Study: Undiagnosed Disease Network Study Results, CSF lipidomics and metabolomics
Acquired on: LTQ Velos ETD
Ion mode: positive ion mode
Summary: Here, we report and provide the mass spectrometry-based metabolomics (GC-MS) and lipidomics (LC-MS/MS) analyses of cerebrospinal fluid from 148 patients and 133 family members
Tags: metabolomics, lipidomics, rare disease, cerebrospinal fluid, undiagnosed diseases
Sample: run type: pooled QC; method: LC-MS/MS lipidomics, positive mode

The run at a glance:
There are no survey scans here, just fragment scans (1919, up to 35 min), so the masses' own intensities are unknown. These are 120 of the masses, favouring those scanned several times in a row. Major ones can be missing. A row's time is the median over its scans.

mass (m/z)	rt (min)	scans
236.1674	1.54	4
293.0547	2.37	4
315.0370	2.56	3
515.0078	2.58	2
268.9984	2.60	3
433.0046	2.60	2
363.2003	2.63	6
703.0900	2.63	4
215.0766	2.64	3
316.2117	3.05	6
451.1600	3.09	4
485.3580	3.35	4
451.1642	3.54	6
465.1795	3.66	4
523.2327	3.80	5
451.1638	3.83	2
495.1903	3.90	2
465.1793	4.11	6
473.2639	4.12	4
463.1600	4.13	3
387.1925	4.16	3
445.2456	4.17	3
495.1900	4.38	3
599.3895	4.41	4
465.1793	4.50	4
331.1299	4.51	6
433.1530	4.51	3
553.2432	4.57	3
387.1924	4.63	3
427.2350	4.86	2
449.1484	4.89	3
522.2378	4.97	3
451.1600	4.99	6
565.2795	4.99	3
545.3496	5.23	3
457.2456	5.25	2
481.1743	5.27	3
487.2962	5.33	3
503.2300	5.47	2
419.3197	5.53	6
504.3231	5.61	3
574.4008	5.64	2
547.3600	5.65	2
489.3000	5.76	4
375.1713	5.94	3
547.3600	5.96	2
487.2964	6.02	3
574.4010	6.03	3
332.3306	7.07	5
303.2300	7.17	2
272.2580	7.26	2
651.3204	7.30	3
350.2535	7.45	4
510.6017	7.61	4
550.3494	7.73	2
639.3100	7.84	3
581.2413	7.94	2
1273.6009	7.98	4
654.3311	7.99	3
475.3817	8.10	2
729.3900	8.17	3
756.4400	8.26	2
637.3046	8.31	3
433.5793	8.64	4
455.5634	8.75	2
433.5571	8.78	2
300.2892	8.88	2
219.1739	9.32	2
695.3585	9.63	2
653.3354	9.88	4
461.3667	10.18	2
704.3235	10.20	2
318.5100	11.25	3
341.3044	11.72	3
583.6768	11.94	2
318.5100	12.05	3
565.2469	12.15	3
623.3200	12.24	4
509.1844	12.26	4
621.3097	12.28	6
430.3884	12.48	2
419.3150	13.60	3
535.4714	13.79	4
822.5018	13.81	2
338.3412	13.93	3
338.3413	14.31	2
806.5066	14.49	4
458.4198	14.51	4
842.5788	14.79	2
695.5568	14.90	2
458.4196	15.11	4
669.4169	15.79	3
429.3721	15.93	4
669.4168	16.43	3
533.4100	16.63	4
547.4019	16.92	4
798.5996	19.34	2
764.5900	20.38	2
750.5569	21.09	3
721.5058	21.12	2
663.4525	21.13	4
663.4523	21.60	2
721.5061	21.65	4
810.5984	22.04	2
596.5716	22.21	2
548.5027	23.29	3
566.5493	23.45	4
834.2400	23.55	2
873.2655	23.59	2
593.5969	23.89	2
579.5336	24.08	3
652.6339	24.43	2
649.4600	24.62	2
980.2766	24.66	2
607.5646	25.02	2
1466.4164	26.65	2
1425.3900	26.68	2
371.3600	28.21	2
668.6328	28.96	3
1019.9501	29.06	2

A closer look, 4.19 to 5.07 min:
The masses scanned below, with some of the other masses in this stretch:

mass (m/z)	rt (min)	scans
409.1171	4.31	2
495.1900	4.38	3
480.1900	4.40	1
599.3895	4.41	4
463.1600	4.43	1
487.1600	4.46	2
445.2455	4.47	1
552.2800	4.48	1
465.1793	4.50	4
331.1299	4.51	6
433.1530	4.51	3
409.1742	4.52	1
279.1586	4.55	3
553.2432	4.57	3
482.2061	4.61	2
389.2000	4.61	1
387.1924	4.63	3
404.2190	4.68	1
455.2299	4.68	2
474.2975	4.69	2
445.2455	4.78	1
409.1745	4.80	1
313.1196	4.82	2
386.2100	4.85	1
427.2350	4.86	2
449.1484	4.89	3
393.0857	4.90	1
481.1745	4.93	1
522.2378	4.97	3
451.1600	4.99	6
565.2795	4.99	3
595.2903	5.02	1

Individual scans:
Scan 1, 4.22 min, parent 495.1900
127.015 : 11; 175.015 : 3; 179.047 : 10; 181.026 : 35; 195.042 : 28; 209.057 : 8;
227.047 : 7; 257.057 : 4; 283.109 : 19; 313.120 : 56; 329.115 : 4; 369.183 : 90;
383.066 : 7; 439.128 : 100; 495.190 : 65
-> Mass differences fit C4H8 to 439.128. Tentative formulas, best first: C21H37O9P2+, score 0.84. The first would be C21H36O9P2 as [M+H]+. If C21H37O9P2+: assigned ions: 439.128 C17H29O9P2+, 383.066 C13H21O9P2+, 369.183 C19H30O5P+, 329.115 C15H22O6P+, 313.120 C15H22O5P+, 283.109 C14H20O4P+, 227.047 C10H12O4P+, 209.057 C7H14O5P+, 195.042 C6H12O5P+, 181.026 C5H10O5P+, 179.047 C6H12O4P+, 127.015 C2H8O4P+.

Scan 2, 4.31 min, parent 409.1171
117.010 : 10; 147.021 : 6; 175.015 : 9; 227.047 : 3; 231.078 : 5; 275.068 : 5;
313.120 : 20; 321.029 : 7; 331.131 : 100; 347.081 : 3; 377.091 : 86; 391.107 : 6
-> Reads as metal adduct ion.

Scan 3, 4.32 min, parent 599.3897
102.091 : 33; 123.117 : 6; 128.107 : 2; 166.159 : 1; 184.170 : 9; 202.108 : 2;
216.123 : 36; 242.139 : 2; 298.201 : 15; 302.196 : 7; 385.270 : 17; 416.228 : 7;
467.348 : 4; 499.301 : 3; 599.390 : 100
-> Small ions: 128.107 C7H14NO+, 123.117 C9H15+, 102.091 C5H12NO+. Tentative formulas, best first: C31H55N2O9+, score 0.48.

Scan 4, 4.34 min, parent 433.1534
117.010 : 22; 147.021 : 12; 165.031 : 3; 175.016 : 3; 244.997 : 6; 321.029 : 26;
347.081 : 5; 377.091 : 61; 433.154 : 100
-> Best ion formula, uncertain: C19H31O7P2+.
Possible structures for C19H30O7P2 [M+H]+ (probability):
  CC(C)(C)c1ccc(OP2(=O)OCC3(COP(=O)(O)C3)CO2)c(C(C)(C)C)c1 (in silico) (0.16)
  other (0.84)
Annotated peaks:
  147.021: C5H8O3P+
  165.031: C5H10O4P+
  175.016: C6H8O4P+
  244.997: C5H11O7P2+
  321.029: C11H15O7P2+
  347.081: C14H21O6P2+ (C5H10O lost)
  377.091: C15H23O7P2+ (C4H8 lost)
  433.154: C19H31O7P2+ precursor

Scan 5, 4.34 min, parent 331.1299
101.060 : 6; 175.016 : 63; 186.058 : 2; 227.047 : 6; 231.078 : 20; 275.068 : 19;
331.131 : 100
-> Best ion formula, uncertain: C15H24O6P+.
Possible structures for C15H23O6P [M+H]+ (probability):
  CCCCOP(=O)(OCC1(CO)COC1)Oc1ccccc1 (in silico) (0.15)
  other (0.85)
Annotated peaks:
  101.060: C5H9O2+
  175.016: C6H8O4P+
  227.047: C10H12O4P+
  231.078: C10H16O4P+
  275.068: C11H16O6P+ (C4H8 lost)
  331.131: C15H24O6P+ precursor

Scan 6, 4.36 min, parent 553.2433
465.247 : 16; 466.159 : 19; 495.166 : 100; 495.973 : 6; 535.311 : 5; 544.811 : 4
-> Best ion formula, uncertain: C32H33N4O5+.
Annotated peaks:
  495.166: C28H23N4O5+ (C4H10 lost)

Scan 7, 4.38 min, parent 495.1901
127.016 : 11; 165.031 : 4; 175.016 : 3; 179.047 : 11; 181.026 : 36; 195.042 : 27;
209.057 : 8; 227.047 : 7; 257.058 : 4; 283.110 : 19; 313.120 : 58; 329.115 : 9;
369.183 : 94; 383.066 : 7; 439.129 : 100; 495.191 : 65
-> Mass differences fit C4H8 to 439.129. Tentative formulas, best first: C21H37O9P2+, score 0.84. The first would be C21H36O9P2 as [M+H]+. If C21H37O9P2+: assigned product ions: 439.129 C17H29O9P2+, 383.066 C13H21O9P2+, 369.183 C19H30O5P+, 329.115 C15H22O6P+, 313.120 C15H22O5P+, 283.110 C14H20O4P+, 257.058 C11H14O5P+, 227.047 C10H12O4P+, 209.057 C7H14O5P+, 195.042 C6H12O5P+, 181.026 C5H10O5P+, 179.047 C6H12O4P+, 127.016 C2H8O4P+.

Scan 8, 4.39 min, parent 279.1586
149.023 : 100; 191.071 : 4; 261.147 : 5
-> [M+H]+ of C16H22O4; a weak lead is Dibutyl phthalate, CCCCOC(=O)c1ccccc1C(=O)OCCCC or something close to it. Class: Benzene and substituted derivatives.
Annotated peaks:
  149.023: C8H5O3+

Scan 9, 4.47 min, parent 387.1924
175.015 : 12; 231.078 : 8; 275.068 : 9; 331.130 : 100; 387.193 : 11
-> Best ion formula, uncertain: C22H23N6O+. Another ion of the same compound would help confirm this.
Annotated peaks:
  331.130: C18H15N6O+ (C4H8 lost)
  387.193: C22H23N6O+ precursor

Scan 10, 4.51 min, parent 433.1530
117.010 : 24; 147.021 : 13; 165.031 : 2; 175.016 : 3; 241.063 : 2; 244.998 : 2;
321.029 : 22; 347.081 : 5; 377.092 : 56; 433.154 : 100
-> Best ion formula, uncertain: C19H31O7P2+.
Possible structures for C19H30O7P2 [M+H]+ (probability):
  CC(C)(C)c1ccc(OP2(=O)OCC3(COP(=O)(O)C3)CO2)c(C(C)(C)C)c1 (in silico) (0.16)
  other (0.84)
Annotated peaks:
  147.021: C5H8O3P+
  165.031: C5H10O4P+
  175.016: C6H8O4P+
  241.063: C11H14O4P+
  321.029: C11H15O7P2+
  347.081: C14H21O6P2+ (C5H10O lost)
  377.092: C15H23O7P2+ (C4H8 lost)
  433.154: C19H31O7P2+ precursor

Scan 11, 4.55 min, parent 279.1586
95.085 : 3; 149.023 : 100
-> [M+H]+ of C16H22O4; a weak lead is Dibutyl phthalate, CCCCOC(=O)c1ccccc1C(=O)OCCCC or something close to it. Class: Benzene and substituted derivatives.
Annotated peaks:
  149.023: C8H5O3+

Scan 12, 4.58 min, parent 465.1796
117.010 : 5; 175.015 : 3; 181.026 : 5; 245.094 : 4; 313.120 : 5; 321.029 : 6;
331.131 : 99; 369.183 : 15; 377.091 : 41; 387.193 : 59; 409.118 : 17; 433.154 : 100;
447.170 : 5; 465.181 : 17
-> Mass differences fit CH4O to 433.154, C4H8 to 409.118. Tentative formulas, best first: C20H35O8P2+, score 0.78. The first would be C20H34O8P2 as [M+H]+. If C20H35O8P2+: fragments: 447.170 C20H33O7P2+, 433.154 C19H31O7P2+, 409.118 C16H27O8P2+, 377.091 C15H23O7P2+, 369.183 C19H30O5P+, 321.029 C11H15O7P2+, 313.120 C15H22O5P+, 181.026 C5H10O5P+.

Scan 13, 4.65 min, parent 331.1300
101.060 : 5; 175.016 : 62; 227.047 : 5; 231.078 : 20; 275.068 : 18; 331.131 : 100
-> Best ion formula, uncertain: C15H24O6P+.
Possible structures for C15H23O6P [M+H]+ (probability):
  CCCCOP(=O)(OCC1(CO)COC1)Oc1ccccc1 (in silico) (0.15)
  other (0.85)
Annotated peaks:
  101.060: C5H9O2+
  175.016: C6H8O4P+
  227.047: C10H12O4P+
  231.078: C10H16O4P+
  275.068: C11H16O6P+ (C4H8 lost)
  331.131: C15H24O6P+ precursor

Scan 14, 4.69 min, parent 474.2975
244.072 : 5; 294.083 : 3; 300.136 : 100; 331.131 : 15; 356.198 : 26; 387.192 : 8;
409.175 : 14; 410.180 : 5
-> Tentative formulas, best first: C24H45NO6P+, score 0.37.

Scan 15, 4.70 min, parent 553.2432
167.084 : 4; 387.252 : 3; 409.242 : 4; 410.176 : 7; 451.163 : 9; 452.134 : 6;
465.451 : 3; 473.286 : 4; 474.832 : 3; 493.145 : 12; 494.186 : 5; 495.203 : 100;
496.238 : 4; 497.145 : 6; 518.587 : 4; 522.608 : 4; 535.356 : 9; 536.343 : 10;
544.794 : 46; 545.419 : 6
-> Best ion formula, uncertain: C32H33N4O5+.
Possible structures for C32H32N4O5 [M+H]+ (probability):
  CCCc1nc(C)n(-c2ccc(OC(C)CO)cc2)c(=O)c1Cc1ccc(-c2ccccc2-c2noc(=O)[nH]2)cc1 (0.32)
  other (0.68)
Annotated peaks:
  410.176: C27H24NO3+
  495.203: C29H27N4O4+ (C3H6O lost)

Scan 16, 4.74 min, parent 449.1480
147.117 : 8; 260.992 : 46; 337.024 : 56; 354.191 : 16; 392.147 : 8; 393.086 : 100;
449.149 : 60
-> Mass differences fit C4H8 to 393.086. Small ions: 147.117 C11H15+.

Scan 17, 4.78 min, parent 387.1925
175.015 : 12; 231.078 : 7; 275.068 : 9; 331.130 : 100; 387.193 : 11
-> Mass differences fit C4H8 to 331.130. Tentative formulas, best first: C19H32O6P+, score 0.60; C24H28NaO3+, score 0.08. If C19H32O6P+: peaks explained: 331.130 C15H24O6P+, 275.068 C11H16O6P+, 231.078 C10H16O4P+, 175.015 C6H8O4P+.

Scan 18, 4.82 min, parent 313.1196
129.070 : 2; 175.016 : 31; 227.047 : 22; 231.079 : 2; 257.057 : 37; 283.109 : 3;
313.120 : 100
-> Mass differences fit C4H8 to 257.057. Tentative formulas, best first: C15H22O5P+, score 0.53; C16H22ClO4+, score 0.15. The first would be C15H21O5P as [M+H]+. If C15H22O5P+: fragment formulas: 283.109 C14H20O4P+, 257.057 C11H14O5P+, 231.079 C10H16O4P+, 227.047 C10H12O4P+, 175.016 C6H8O4P+, 129.070 C10H9+.

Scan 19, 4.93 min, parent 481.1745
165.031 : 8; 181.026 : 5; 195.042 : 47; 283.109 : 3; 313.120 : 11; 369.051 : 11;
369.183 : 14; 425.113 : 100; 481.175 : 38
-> Mass differences fit C4H8 to 425.113. Tentative formulas, best first: C20H35O9P2+, score 0.42; C25H31NaO6P+, score 0.19.

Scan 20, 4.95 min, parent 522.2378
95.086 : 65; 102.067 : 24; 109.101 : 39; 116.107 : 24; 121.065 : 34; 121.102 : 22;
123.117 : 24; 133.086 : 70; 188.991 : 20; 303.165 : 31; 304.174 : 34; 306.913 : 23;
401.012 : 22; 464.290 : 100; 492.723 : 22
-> Best ion formula, uncertain: C32H32N3O4+. A better scan would help confirm this.
Annotated peaks:
  95.086: C7H11+
  109.101: C8H13+
  116.107: C6H14NO+
  121.065: C8H9O+
  123.117: C9H15+

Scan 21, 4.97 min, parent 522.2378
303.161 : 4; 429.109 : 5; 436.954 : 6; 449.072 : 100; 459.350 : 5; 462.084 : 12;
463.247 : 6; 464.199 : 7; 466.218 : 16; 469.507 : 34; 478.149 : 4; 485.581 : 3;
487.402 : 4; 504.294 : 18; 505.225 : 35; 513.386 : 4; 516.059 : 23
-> Best ion formula, uncertain: C32H32N3O4+. A better scan would help confirm this. Much of the strong signal is not assigned to this ion.

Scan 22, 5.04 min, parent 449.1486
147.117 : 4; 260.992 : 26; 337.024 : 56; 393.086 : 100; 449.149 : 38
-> Mass differences fit C4H8 to 393.086. Tentative formulas, best first: C19H31O8P2+, score 0.30.

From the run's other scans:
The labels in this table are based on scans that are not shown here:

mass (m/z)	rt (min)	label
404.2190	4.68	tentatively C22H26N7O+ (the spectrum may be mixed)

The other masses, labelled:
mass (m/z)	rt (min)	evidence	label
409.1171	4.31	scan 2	probably a metal adduct ion
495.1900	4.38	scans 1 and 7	unassigned
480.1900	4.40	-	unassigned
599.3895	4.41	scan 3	unassigned
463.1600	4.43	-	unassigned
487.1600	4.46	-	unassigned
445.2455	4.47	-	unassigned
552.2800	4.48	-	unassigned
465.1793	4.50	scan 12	unassigned
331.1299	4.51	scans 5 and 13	tentatively C15H24O6P+
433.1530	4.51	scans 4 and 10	tentatively C19H31O7P2+
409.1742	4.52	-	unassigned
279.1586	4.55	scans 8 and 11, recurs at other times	tentatively Dibutyl phthalate or an isomer, C16H22O4 [M+H]+, usually a lab contaminant (perhaps background, or a peak's tail)
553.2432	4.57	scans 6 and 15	tentatively C32H33N4O5+
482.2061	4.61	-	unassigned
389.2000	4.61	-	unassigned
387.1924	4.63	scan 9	tentatively C22H23N6O+
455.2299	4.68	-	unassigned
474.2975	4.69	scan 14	unassigned
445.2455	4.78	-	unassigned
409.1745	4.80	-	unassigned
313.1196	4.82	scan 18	unassigned
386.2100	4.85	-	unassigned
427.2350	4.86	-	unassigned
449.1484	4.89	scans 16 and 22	unassigned
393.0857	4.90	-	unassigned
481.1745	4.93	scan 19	unassigned
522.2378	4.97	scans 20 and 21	tentatively C32H32N3O4+
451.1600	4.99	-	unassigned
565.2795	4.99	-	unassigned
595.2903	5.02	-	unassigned